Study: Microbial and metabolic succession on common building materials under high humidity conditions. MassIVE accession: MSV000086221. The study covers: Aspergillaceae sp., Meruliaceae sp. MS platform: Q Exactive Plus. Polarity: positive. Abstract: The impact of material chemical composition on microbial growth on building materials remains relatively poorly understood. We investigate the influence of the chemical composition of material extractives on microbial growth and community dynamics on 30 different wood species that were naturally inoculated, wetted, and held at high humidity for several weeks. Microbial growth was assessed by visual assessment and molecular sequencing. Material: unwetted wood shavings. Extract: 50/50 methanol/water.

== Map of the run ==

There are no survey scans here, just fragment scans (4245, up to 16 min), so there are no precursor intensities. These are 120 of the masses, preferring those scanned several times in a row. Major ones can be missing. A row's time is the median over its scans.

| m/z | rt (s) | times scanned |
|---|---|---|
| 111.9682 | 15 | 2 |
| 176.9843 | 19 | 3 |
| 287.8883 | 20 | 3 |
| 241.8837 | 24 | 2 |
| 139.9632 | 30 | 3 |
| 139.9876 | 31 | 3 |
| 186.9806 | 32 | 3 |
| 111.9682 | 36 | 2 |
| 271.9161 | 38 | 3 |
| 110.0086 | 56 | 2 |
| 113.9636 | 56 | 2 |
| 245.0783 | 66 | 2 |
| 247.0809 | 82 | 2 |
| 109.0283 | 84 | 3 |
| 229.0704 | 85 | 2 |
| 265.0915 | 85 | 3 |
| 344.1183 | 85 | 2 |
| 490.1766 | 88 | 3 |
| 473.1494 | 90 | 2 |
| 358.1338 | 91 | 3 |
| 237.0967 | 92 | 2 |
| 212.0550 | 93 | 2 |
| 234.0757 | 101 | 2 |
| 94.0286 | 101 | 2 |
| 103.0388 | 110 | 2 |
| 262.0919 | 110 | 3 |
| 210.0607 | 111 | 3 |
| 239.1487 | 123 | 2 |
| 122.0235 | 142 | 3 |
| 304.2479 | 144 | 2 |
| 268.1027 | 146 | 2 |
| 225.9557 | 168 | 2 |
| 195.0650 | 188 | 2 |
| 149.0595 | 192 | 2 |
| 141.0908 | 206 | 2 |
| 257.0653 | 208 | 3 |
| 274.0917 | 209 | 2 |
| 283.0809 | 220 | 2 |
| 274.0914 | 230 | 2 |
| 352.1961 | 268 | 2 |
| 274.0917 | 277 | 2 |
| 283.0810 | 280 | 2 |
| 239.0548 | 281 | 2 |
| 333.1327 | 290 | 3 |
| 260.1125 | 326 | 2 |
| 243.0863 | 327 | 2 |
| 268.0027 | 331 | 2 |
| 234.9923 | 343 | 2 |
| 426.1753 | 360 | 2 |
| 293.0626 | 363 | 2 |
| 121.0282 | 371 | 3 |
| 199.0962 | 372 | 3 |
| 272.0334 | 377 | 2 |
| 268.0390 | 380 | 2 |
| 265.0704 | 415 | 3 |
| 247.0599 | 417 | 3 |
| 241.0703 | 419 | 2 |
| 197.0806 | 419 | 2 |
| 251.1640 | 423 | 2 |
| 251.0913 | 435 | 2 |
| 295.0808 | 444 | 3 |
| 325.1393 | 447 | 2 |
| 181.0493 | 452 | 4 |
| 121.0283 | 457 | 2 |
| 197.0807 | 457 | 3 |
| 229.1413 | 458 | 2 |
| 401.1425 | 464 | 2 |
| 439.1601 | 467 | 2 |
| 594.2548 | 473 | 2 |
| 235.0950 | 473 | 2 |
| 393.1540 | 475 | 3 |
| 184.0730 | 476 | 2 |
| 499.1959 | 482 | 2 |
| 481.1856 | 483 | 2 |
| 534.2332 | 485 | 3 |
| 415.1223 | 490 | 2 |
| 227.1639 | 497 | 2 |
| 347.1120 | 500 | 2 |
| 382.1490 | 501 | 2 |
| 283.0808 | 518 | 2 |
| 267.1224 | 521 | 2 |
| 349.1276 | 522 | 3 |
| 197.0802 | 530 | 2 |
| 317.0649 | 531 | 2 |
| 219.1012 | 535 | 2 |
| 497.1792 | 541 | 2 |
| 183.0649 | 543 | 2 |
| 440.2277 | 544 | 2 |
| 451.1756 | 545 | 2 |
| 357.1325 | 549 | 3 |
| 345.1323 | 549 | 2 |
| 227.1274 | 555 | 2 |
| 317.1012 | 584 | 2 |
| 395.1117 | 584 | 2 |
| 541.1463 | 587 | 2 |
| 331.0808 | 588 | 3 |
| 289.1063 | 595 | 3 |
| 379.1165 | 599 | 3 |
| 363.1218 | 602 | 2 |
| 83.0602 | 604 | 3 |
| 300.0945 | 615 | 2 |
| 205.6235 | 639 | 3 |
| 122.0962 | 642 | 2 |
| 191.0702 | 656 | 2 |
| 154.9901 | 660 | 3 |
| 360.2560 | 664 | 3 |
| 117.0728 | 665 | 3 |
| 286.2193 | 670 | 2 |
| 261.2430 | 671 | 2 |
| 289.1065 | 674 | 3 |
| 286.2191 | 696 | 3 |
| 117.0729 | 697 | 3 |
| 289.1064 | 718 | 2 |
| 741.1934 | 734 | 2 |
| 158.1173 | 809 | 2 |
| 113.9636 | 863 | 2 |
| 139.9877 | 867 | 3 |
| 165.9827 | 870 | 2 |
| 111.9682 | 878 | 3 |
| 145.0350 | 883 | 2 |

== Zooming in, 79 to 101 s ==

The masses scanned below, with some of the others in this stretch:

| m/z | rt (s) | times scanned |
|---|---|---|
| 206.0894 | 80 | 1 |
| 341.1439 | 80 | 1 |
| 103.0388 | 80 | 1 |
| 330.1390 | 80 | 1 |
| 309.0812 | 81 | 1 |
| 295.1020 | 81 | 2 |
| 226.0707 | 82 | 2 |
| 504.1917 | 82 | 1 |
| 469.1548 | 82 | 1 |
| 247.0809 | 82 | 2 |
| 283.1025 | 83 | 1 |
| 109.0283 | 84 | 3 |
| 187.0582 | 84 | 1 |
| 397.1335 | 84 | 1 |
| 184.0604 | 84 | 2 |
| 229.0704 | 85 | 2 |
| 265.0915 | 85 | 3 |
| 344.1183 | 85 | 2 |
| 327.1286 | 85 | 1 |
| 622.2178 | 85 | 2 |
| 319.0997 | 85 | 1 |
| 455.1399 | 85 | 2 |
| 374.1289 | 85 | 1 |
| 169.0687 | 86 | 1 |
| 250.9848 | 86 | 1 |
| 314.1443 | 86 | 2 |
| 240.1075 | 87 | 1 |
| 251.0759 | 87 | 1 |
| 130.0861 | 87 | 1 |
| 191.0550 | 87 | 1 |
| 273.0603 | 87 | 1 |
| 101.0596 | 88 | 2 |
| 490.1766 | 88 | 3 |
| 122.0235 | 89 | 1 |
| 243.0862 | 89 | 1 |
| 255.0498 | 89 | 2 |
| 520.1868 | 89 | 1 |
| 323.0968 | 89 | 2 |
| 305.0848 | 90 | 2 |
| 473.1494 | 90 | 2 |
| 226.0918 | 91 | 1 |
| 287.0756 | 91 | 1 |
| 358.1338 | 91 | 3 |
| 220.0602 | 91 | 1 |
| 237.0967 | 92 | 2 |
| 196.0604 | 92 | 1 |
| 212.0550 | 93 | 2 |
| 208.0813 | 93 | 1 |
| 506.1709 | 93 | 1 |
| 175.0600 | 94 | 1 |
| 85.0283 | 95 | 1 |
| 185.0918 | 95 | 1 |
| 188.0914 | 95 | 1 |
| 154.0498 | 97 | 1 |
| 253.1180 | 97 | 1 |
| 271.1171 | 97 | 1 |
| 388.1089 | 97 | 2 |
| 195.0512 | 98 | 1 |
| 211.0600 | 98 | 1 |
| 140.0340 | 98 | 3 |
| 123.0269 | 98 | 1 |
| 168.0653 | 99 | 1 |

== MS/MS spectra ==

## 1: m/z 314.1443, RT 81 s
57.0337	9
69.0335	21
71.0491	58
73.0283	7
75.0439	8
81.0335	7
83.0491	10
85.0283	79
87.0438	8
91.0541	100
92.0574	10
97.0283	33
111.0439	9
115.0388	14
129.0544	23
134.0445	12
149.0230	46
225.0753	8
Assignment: Tentative formulas, best first: C11H24NO9+ 0.64. Assuming C11H24NO9+: assigned ions: 225.0753 C11H13O5+, 149.0230 C8H5O3+, 129.0544 C6H9O3+, 115.0388 C5H7O3+, 111.0439 C6H7O2+, 97.0283 C5H5O2+, 91.0541 C7H7+, 87.0438 C4H7O2+, 85.0283 C4H5O2+, 83.0491 C5H7O+, 81.0335 C5H5O+, 75.0439 C3H7O2+, 73.0283 C3H5O2+, 71.0491 C4H7O+, 69.0335 C4H5O+, 57.0337 C3H5O+.

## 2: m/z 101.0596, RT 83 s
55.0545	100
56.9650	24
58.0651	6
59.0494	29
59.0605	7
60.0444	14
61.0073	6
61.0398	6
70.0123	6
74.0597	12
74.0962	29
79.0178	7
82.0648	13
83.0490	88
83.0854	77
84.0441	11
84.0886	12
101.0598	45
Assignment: The ion is C5H9O2+. Possibly formed in the source. Confidence 1.00.
Fragment ions:
m/z 101.0598 C5H9O2+ (precursor)
m/z 83.0490 C5H7O+ (H2O lost)
m/z 59.0494 C3H7O+ (C2H2O lost)
m/z 55.0545 C4H7+ (CH2O2 lost)

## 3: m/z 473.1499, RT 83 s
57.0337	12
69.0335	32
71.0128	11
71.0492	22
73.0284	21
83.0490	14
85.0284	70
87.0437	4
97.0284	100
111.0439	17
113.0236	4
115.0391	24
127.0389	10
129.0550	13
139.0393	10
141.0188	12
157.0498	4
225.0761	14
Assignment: Tentative composition C17H29O15+. Confidence 0.73. Class: Organooxygen compounds.
Fragment ions:
m/z 225.0761 C11H13O5+
m/z 141.0188 C6H5O4+
m/z 139.0393 C7H7O3+
m/z 129.0550 C6H9O3+
m/z 127.0389 C6H7O3+
m/z 115.0391 C5H7O3+
m/z 111.0439 C6H7O2+
m/z 97.0284 C5H5O2+
m/z 85.0284 C4H5O2+
m/z 83.0490 C5H7O+
m/z 73.0284 C3H5O2+
m/z 71.0492 C4H7O+
m/z 71.0128 C3H3O2+
m/z 69.0335 C4H5O+
m/z 57.0337 C3H5O+

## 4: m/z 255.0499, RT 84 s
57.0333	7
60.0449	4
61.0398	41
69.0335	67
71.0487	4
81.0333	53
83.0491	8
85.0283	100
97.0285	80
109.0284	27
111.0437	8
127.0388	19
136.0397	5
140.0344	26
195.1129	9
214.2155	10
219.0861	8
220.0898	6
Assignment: Tentative composition C11H11O7+. This ion alone may not settle the call. Confidence 0.66.
Fragment ions:
m/z 127.0388 C6H7O3+
m/z 111.0437 C6H7O2+
m/z 109.0284 C6H5O2+
m/z 97.0285 C5H5O2+
m/z 85.0283 C4H5O2+
m/z 83.0491 C5H7O+
m/z 81.0333 C5H5O+
m/z 71.0487 C4H7O+
m/z 69.0335 C4H5O+
m/z 57.0333 C3H5O+

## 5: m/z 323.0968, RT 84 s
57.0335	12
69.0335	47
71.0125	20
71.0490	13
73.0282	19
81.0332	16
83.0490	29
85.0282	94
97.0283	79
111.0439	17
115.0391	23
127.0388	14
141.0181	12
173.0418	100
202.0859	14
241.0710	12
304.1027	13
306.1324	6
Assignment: The ion is C12H19O10+. Confidence 0.97.
Fragment ions:
m/z 241.0710 C11H13O6+
m/z 141.0181 C6H5O4+
m/z 127.0388 C6H7O3+
m/z 115.0391 C5H7O3+
m/z 111.0439 C6H7O2+
m/z 97.0283 C5H5O2+
m/z 85.0282 C4H5O2+
m/z 83.0490 C5H7O+
m/z 81.0332 C5H5O+
m/z 73.0282 C3H5O2+
m/z 71.0490 C4H7O+
m/z 71.0125 C3H3O2+
m/z 69.0335 C4H5O+
m/z 57.0335 C3H5O+

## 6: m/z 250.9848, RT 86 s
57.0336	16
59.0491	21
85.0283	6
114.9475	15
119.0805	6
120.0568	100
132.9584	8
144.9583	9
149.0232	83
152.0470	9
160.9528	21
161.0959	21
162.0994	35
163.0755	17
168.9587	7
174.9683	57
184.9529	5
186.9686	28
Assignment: Precursor loses CH2O2 + H2O to 186.9686. By mass alone: 85.0283 C4H5O2+, 57.0336 C3H5O+.

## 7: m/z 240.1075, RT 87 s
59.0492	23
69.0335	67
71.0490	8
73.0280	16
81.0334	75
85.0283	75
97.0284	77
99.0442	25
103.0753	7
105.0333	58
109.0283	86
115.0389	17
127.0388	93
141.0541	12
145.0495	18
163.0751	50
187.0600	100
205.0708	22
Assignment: Ion C8H18NO7+, likely [M+NH4]+ of C8H14O7; structure open. Confidence 0.99.
Fragment ions:
m/z 205.0708 C8H13O6+ (H2O + NH3 lost)
m/z 187.0600 C8H11O5+ (2 H2O + NH3 lost)
m/z 145.0495 C6H9O4+
m/z 141.0541 C7H9O3+
m/z 127.0388 C6H7O3+
m/z 115.0389 C5H7O3+
m/z 109.0283 C6H5O2+
m/z 105.0333 C7H5O+
m/z 103.0753 C5H11O2+
m/z 99.0442 C5H7O2+
m/z 97.0284 C5H5O2+
m/z 85.0283 C4H5O2+
m/z 81.0334 C5H5O+
m/z 73.0280 C3H5O2+
m/z 71.0490 C4H7O+
m/z 69.0335 C4H5O+
m/z 59.0492 C3H7O+

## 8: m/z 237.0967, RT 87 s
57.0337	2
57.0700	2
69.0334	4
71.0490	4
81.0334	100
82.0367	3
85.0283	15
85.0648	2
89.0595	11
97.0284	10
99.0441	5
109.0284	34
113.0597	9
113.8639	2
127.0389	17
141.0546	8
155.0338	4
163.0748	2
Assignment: Ion C9H17O7+, likely [M+H]+ of C9H16O7; structure open. Confidence 0.98. Class: Organooxygen compounds.
Ranked candidates for C9H16O7 [M+H]+:
COC1C(O)C(O)C(O)C(O)C1OC(C)=O (0.18)
[(3R,6R)-3,4,6-trihydroxy-5-methoxyoxan-2-yl]methyl acetate, COC1C(O)OC(COC(C)=O)C(O)C1O (0.05)
none of these (0.77)
Fragment ions:
m/z 155.0338 C7H7O4+
m/z 141.0546 C7H9O3+
m/z 127.0389 C6H7O3+
m/z 113.0597 C6H9O2+
m/z 109.0284 C6H5O2+
m/z 99.0441 C5H7O2+
m/z 97.0284 C5H5O2+
m/z 89.0595 C4H9O2+
m/z 85.0283 C4H5O2+
m/z 81.0334 C5H5O+
m/z 71.0490 C4H7O+
m/z 69.0334 C4H5O+

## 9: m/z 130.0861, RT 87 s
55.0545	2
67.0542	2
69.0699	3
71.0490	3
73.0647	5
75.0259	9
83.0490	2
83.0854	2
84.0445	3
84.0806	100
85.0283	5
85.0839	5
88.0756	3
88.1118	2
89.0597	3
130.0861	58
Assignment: The ion is C6H12NO2+. Possibly formed in the source. Confidence 1.00.
Fragment ions:
m/z 130.0861 C6H12NO2+ (precursor)
m/z 85.0283 C4H5O2+ (C2H7N lost)
m/z 84.0806 C5H10N+ (CH2O2 lost)
m/z 73.0647 C4H9O+ (C2H3NO lost)

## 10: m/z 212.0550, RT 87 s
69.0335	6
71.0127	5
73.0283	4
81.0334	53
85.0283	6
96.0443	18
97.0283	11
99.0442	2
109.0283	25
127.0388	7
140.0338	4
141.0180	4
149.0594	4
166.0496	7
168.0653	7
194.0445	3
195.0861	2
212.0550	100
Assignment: Ion C9H10NO5+, likely [M+H]+ of C9H9NO5; structure open. Confidence 0.84.
Fragment ions:
m/z 212.0550 C9H10NO5+ (precursor)
m/z 194.0445 C9H8NO4+ (H2O lost)
m/z 168.0653 C8H10NO3+ (CO2 lost)
m/z 166.0496 C8H8NO3+ (CH2O2 lost)
m/z 141.0180 C6H5O4+ (C3H5NO lost)
m/z 140.0338 C6H6NO3+ (C3H4O2 lost)
m/z 127.0388 C6H7O3+ (C3H3NO2 lost)
m/z 109.0283 C6H5O2+
m/z 99.0442 C5H7O2+
m/z 97.0283 C5H5O2+
m/z 96.0443 C5H6NO+
m/z 85.0283 C4H5O2+
m/z 81.0334 C5H5O+
m/z 73.0283 C3H5O2+
m/z 71.0127 C3H3O2+
m/z 69.0335 C4H5O+

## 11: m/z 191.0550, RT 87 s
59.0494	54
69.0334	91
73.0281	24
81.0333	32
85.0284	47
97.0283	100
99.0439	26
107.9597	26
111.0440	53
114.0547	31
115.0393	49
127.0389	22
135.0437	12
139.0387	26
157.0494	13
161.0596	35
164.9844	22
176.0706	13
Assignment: The ion is C7H11O6+. Confidence 0.95.
Ranked candidates:
COC1OC(CO)C2OC(=O)OC12 as [M+H]+ (0.14)
COC1OCC2OC(=O)OC2C1O as [M+H]+ (0.08)
O=C1CC2OC(C(O)O)C(O)C2O1 as [M+H]+ (0.07)
Glucoheptonic acid, O=C(O)C(O)C(O)C(O)C(O)C(O)CO as [M+H-2H2O]+ (0.05)
none of these (0.66)
Fragment ions:
m/z 127.0389 C6H7O3+ (CH2O2 + H2O lost)
m/z 115.0393 C5H7O3+ (C2H4O3 lost)
m/z 111.0440 C6H7O2+ (CH4O4 lost)
m/z 99.0439 C5H7O2+ (C2H4O4 lost)
m/z 97.0283 C5H5O2+ (C2H6O4 lost)
m/z 85.0284 C4H5O2+
m/z 81.0333 C5H5O+
m/z 73.0281 C3H5O2+
m/z 69.0334 C4H5O+
m/z 59.0494 C3H7O+

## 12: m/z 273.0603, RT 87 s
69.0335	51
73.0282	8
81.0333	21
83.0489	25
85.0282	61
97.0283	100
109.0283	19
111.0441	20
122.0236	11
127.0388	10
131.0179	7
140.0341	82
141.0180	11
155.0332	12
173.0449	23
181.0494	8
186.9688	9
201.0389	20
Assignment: Tentative composition C11H13O8+. Confidence 0.70.
Fragment ions:
m/z 201.0389 C8H9O6+ (C3H4O2 lost)
m/z 181.0494 C9H9O4+ (C2H4O4 lost)
m/z 173.0449 C7H9O5+
m/z 155.0332 C7H7O4+
m/z 141.0180 C6H5O4+
m/z 127.0388 C6H7O3+
m/z 111.0441 C6H7O2+
m/z 109.0283 C6H5O2+
m/z 97.0283 C5H5O2+
m/z 85.0282 C4H5O2+
m/z 83.0489 C5H7O+
m/z 81.0333 C5H5O+
m/z 73.0282 C3H5O2+
m/z 69.0335 C4H5O+

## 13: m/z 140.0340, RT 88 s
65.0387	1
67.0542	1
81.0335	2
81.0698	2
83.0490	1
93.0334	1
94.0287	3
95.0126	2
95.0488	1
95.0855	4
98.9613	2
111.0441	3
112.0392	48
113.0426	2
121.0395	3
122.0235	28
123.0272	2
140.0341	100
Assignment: The ion is C6H6NO3+. Possibly formed in the source. Confidence 1.00.
Fragment ions:
m/z 140.0341 C6H6NO3+ (precursor)
m/z 122.0235 C6H4NO2+ (H2O lost)
m/z 112.0392 C5H6NO2+ (CO lost)
m/z 94.0287 C5H4NO+ (CH2O2 lost)
m/z 81.0335 C5H5O+ (CHNO2 lost)

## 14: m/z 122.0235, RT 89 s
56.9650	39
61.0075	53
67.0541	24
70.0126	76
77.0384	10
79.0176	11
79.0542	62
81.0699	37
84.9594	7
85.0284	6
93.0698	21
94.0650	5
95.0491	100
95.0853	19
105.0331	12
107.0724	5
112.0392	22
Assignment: The ion is C6H4NO2+. Possibly formed in the source. Some main peaks are unassigned, so the spectrum may be mixed.

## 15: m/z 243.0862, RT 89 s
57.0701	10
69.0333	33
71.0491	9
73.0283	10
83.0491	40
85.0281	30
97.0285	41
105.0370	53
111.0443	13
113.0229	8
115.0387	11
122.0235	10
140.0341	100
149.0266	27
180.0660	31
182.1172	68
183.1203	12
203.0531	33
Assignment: Tentative composition C11H15O6+. Some main peaks are unassigned, so the spectrum may be mixed.

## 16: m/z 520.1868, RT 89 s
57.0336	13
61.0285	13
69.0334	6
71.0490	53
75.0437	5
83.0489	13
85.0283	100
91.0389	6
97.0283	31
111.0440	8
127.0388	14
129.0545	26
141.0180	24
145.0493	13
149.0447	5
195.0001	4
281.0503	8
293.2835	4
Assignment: [M+NH4]+ of C18H30O16; a weak lead is beta-Fabatriose, CC1OC(OC2C(OC3C(O)OC(C(=O)O)C(O)C3O)OC(CO)C(O)C2O)C(O)C(O)C1O or something close to it. Confidence 0.50. Class: Organooxygen compounds.
Fragment ions:
m/z 281.0503 C9H13O10+
m/z 149.0447 C5H9O5+
m/z 145.0493 C6H9O4+
m/z 141.0180 C6H5O4+
m/z 129.0545 C6H9O3+
m/z 127.0388 C6H7O3+
m/z 111.0440 C6H7O2+
m/z 97.0283 C5H5O2+
m/z 91.0389 C3H7O3+
m/z 85.0283 C4H5O2+
m/z 83.0489 C5H7O+
m/z 75.0437 C3H7O2+
m/z 71.0490 C4H7O+
m/z 69.0334 C4H5O+
m/z 61.0285 C2H5O2+
m/z 57.0336 C3H5O+

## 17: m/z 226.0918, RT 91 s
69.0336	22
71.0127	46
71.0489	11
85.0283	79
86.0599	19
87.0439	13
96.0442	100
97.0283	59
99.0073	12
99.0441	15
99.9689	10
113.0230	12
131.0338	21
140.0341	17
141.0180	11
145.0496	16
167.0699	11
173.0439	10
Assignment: The ion is C7H16NO7+. Confidence 0.98.
Fragment ions:
m/z 173.0439 C7H9O5+ (2 H2O + NH3 lost)
m/z 145.0496 C6H9O4+
m/z 141.0180 C6H5O4+
m/z 131.0338 C5H7O4+
m/z 113.0230 C5H5O3+
m/z 99.0441 C5H7O2+
m/z 99.0073 C4H3O3+
m/z 97.0283 C5H5O2+
m/z 87.0439 C4H7O2+
m/z 85.0283 C4H5O2+
m/z 71.0489 C4H7O+
m/z 71.0127 C3H3O2+
m/z 69.0336 C4H5O+

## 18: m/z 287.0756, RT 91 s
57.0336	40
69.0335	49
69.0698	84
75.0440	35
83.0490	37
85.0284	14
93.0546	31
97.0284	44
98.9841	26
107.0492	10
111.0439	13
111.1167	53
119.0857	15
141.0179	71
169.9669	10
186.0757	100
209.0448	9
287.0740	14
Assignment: Precursor loses C6H10O4 to 141.0179, C6H8O6 to 111.0439. By mass alone: 119.0857 C9H11+, 93.0546 C3H9O3+, 85.0284 C4H5O2+, 75.0440 C3H7O2+, 69.0698 C5H9+, 57.0336 C3H5O+.

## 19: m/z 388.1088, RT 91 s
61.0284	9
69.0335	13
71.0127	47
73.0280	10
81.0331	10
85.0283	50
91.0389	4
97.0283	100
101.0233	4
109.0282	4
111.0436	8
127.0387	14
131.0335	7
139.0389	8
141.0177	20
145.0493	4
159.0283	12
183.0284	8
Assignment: Ion C12H22NO13+, likely [M+NH4]+ of C12H18O13; structure open. Confidence 0.82.
Ranked candidates for C12H18O13 [M+NH4]+:
O=CC(O)C(O)C(O)C(O)C(=O)OC(C=O)C(O)C(O)C(O)C(=O)O (0.23)
Digalacturonate, O=C(O)C1OC(OC2C(C(=O)O)OC(O)C(O)C2O)C(O)C(O)C1O (0.17)
none of these (0.60)
Fragment ions:
m/z 183.0284 C8H7O5+
m/z 159.0283 C6H7O5+
m/z 145.0493 C6H9O4+
m/z 141.0177 C6H5O4+
m/z 139.0389 C7H7O3+
m/z 131.0335 C5H7O4+
m/z 127.0387 C6H7O3+
m/z 111.0436 C6H7O2+
m/z 101.0233 C4H5O3+
m/z 97.0283 C5H5O2+
m/z 91.0389 C3H7O3+
m/z 85.0283 C4H5O2+
m/z 81.0331 C5H5O+
m/z 73.0280 C3H5O2+
m/z 71.0127 C3H3O2+
m/z 69.0335 C4H5O+
m/z 61.0284 C2H5O2+

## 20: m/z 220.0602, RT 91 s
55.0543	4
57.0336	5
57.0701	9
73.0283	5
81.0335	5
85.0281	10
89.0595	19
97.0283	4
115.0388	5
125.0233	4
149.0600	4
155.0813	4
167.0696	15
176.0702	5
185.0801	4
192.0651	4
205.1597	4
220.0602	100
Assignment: Tentative composition C11H10NO4+.

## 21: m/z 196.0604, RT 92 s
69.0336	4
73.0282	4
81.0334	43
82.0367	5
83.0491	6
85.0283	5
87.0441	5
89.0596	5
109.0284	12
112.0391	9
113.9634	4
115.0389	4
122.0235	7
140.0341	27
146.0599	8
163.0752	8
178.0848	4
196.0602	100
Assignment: Ion C9H10NO4+, likely [M+H]+ of C9H9NO4; structure open. Confidence 0.81.
Fragment ions:
m/z 196.0602 C9H10NO4+ (precursor)
m/z 140.0341 C6H6NO3+ (C3H4O lost)
m/z 122.0235 C6H4NO2+ (C3H6O2 lost)
m/z 115.0389 C5H7O3+ (C4H3NO lost)
m/z 112.0391 C5H6NO2+ (C4H4O2 lost)
m/z 109.0284 C6H5O2+ (C3H5NO2 lost)
m/z 87.0441 C4H7O2+
m/z 85.0283 C4H5O2+
m/z 83.0491 C5H7O+
m/z 81.0334 C5H5O+
m/z 73.0282 C3H5O2+
m/z 69.0336 C4H5O+

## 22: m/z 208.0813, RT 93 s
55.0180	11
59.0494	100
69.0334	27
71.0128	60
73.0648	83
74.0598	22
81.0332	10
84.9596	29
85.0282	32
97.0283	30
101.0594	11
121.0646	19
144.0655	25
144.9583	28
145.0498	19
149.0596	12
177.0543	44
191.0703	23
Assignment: The ion is C7H14NO6+. Confidence 1.00.
Fragment ions:
m/z 145.0498 C6H9O4+ (CH5NO2 lost)
m/z 101.0594 C5H9O2+
m/z 97.0283 C5H5O2+
m/z 85.0282 C4H5O2+
m/z 81.0332 C5H5O+
m/z 73.0648 C4H9O+
m/z 71.0128 C3H3O2+
m/z 69.0334 C4H5O+
m/z 59.0494 C3H7O+
m/z 55.0180 C3H3O+

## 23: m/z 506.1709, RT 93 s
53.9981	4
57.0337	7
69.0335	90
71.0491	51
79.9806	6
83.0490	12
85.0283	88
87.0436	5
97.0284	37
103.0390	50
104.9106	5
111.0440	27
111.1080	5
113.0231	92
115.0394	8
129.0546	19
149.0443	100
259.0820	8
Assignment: Tentative composition C17H32NO16+. Confidence 0.51.
Fragment ions:
m/z 259.0820 C11H15O7+
m/z 149.0443 C5H9O5+
m/z 129.0546 C6H9O3+
m/z 115.0394 C5H7O3+
m/z 113.0231 C5H5O3+
m/z 111.0440 C6H7O2+
m/z 103.0390 C4H7O3+
m/z 97.0284 C5H5O2+
m/z 87.0436 C4H7O2+
m/z 85.0283 C4H5O2+
m/z 83.0490 C5H7O+
m/z 71.0491 C4H7O+
m/z 69.0335 C4H5O+
m/z 57.0337 C3H5O+

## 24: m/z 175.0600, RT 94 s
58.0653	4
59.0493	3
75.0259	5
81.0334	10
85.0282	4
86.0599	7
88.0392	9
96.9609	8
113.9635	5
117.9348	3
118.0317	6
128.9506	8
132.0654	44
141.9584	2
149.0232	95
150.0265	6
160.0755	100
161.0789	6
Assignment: Tentative composition C7H11O5+. This ion alone may not settle the call. Some main peaks are unassigned, so the spectrum may be mixed.

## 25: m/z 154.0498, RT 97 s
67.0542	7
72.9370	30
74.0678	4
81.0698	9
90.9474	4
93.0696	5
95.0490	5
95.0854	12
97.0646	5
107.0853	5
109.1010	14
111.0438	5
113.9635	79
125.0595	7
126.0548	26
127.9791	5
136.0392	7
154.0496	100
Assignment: Ion C7H8NO3+, likely [M+H]+ of C7H7NO3; structure open.

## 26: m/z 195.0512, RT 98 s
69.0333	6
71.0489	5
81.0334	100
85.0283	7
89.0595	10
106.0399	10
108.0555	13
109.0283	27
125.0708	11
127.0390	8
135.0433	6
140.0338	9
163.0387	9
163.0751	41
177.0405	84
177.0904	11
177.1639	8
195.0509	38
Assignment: Ion C7H7N4O3+, likely [M+H]+ of C7H6N4O3; structure open. Confidence 0.87.
Ranked candidates for C7H6N4O3 [M+H]+:
Nc1nc2c(c(=O)[nH]1)C(C(=O)O)C=N2 (0.04)
1-methyl-8H-pteridine-2,4,7-trione, Cn1c(=O)[nH]c(=O)c2ncc(=O)[nH]c21 (0.03)
6-(hydroxymethyl)-1H-pteridine-2,4-dione, O=c1nc2[nH]cc(CO)nc-2c(=O)[nH]1 (0.03)
none of these (0.90)
Fragment ions:
m/z 195.0509 C7H7N4O3+ (precursor)
m/z 177.0405 C7H5N4O2+ (H2O lost)
m/z 140.0338 C6H6NO3+ (CHN3 lost)
m/z 108.0555 C5H6N3+ (C2HNO3 lost)
m/z 106.0399 C5H4N3+ (C2H3NO3 lost)
m/z 85.0283 C4H5O2+
m/z 81.0334 C5H5O+
m/z 71.0489 C4H7O+
m/z 69.0333 C4H5O+

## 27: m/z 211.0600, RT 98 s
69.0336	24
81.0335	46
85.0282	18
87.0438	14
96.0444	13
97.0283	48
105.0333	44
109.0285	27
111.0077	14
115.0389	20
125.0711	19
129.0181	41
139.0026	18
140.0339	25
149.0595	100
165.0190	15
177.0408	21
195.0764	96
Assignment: Ion C10H11O5+, likely [M+H]+ of C10H10O5; structure open. Confidence 0.84.
Fragment ions:
m/z 165.0190 C8H5O4+ (C2H6O lost)
m/z 149.0595 C9H9O2+ (CH2O3 lost)
m/z 129.0181 C5H5O4+ (C5H6O lost)
m/z 115.0389 C5H7O3+ (C5H4O2 lost)
m/z 111.0077 C5H3O3+
m/z 109.0285 C6H5O2+
m/z 105.0333 C7H5O+
m/z 97.0283 C5H5O2+
m/z 87.0438 C4H7O2+
m/z 85.0282 C4H5O2+
m/z 81.0335 C5H5O+
m/z 69.0336 C4H5O+

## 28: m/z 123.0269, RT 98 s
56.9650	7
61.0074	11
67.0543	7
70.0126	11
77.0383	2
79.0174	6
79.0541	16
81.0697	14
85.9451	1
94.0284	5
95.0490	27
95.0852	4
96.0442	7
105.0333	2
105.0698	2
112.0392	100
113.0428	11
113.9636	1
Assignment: Tentative composition C6H4NO2+. What was isolated is the M+1 isotope of that ion.

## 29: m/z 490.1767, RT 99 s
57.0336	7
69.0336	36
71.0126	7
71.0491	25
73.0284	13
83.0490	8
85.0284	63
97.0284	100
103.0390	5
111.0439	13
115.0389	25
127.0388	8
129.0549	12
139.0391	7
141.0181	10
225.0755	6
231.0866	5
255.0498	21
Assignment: [M+NH4]+ of C17H28O15; a weak lead is CC1OC(OC2C(OC3C(O)OC(C(=O)O)C(O)C3O)OCC(O)C2O)C(O)C(O)C1O or something close to it. Confidence 0.51. Class: Organooxygen compounds.
Ranked candidates for C17H28O15 [M+NH4]+:
CC1OC(OC2C(OC3C(C(=O)O)OC(O)C(O)C3O)OCC(O)C2O)C(O)C(O)C1O (0.07)
CC1OC(OC2C(OC3C(O)OC(C(=O)O)C(O)C3O)OCC(O)C2O)C(O)C(O)C1O (0.07)
CC1OC(OC2C(OC3C(O)C(O)OC(C(=O)O)C3O)OCC(O)C2O)C(O)C(O)C1O (0.06)
none of these (0.80)
Fragment ions:
m/z 255.0498 C11H11O7+
m/z 231.0866 C10H15O6+
m/z 225.0755 C11H13O5+
m/z 141.0181 C6H5O4+
m/z 139.0391 C7H7O3+
m/z 129.0549 C6H9O3+
m/z 127.0388 C6H7O3+
m/z 115.0389 C5H7O3+
m/z 111.0439 C6H7O2+
m/z 103.0390 C4H7O3+
m/z 97.0284 C5H5O2+
m/z 85.0284 C4H5O2+
m/z 83.0490 C5H7O+
m/z 73.0284 C3H5O2+
m/z 71.0491 C4H7O+
m/z 71.0126 C3H3O2+
m/z 69.0336 C4H5O+
m/z 57.0336 C3H5O+

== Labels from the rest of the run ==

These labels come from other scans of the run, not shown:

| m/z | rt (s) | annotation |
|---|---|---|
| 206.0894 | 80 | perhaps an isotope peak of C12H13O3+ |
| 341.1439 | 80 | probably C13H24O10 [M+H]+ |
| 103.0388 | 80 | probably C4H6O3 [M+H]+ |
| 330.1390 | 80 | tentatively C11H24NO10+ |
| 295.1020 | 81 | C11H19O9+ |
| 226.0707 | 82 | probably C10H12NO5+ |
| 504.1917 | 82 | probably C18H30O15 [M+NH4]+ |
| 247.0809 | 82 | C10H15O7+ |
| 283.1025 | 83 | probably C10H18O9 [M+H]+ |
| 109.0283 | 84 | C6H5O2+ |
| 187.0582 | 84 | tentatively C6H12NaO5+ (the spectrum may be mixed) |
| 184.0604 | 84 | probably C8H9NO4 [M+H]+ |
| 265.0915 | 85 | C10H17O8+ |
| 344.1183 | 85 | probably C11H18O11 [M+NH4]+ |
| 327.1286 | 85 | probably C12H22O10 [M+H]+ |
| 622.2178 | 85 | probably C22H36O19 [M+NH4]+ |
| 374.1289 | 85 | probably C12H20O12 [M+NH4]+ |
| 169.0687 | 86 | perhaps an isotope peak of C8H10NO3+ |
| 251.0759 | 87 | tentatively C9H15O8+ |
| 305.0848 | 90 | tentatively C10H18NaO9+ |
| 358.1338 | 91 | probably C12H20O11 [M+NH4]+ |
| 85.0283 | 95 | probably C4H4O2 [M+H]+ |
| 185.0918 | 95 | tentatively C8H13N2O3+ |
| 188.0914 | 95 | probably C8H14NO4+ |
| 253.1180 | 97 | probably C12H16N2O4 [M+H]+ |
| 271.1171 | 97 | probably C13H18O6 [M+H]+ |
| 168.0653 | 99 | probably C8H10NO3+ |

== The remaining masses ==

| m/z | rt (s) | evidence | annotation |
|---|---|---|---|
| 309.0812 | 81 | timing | probably [M+H-H2O]+ of the molecule that gives 344.1183 (C11H18O11) |
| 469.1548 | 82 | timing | probably [M+H-H2O]+ of the molecule that gives 504.1917 (C18H30O15) |
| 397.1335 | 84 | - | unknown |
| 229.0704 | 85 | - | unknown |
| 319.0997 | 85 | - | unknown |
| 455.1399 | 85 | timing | probably [M+H-H2O]+ of the molecule that gives 490.1766 (C17H28O15) |
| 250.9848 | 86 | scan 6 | unknown |
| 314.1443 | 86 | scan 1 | unknown |
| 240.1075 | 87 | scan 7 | probably C8H14O7 [M+NH4]+ |
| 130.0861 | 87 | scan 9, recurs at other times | C6H12NO2+ (perhaps background, or a peak's tail) |
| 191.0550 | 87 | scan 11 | C7H11O6+ |
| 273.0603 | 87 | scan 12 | tentatively C11H13O8+ |
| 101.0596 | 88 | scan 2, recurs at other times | C5H9O2+ (perhaps background, or a peak's tail) |
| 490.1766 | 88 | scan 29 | tentatively CC1OC(OC2C(OC3C(O)OC(C(=O)O)C(O)C3O)OCC(O)C2O)C(O)C(O)C1O or an isomer, C17H28O15 [M+NH4]+ |
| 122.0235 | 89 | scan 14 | probably C6H4NO2+ (the spectrum may be mixed) |
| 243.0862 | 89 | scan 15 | tentatively C11H15O6+ (the spectrum may be mixed) |
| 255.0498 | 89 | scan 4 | tentatively C11H11O7+ |
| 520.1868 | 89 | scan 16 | tentatively beta-Fabatriose or an isomer, C18H30O16 [M+NH4]+ |
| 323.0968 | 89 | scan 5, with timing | probably [M+H-H2O]+ of the molecule that gives 358.1338 (C12H20O11) |
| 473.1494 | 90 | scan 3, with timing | probably [M+H]+ of the molecule that gives 490.1766 (C17H28O15) |
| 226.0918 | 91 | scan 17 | C7H16NO7+ |
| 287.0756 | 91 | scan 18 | unknown |
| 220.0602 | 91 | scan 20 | tentatively C11H10NO4+ |
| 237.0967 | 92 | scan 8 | probably C9H16O7 [M+H]+ |
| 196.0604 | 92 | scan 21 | probably C9H9NO4 [M+H]+ |
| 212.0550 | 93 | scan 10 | probably C9H9NO5 [M+H]+ |
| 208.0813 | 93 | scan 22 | C7H14NO6+ |
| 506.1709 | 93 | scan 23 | tentatively C17H32NO16+ |
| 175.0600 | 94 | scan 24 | tentatively C7H11O5+ (the spectrum may be mixed) |
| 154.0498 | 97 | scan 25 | probably C7H7NO3 [M+H]+ |
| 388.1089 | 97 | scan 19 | probably C12H18O13 [M+NH4]+ |
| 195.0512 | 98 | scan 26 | probably C7H6N4O3 [M+H]+ |
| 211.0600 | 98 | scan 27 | probably C10H10O5 [M+H]+ |
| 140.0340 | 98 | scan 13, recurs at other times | C6H6NO3+ (perhaps background, or a peak's tail) |
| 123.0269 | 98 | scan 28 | perhaps an isotope peak of C6H4NO2+ |

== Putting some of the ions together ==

- At 82 s, 2 masses probably come from one molecule, C18H30O15: 504.1917 [M+NH4]+ and 469.1548 [M+H-H2O]+.
- At 85 s, 2 masses probably come from one molecule, C11H18O11: 344.1183 [M+NH4]+ and 309.0812 [M+H-H2O]+.
- At 88 s, 3 masses probably come from one molecule, tentatively CC1OC(OC2C(OC3C(O)OC(C(=O)O)C(O)C3O)OCC(O)C2O)C(O)C(O)C1O or an isomer (C17H28O15): 490.1766 [M+NH4]+, 473.1494 [M+H]+ and 455.1399 [M+H-H2O]+.
- At 91 s, 2 masses probably come from one molecule, C12H20O11: 358.1338 [M+NH4]+ and 323.0968 [M+H-H2O]+.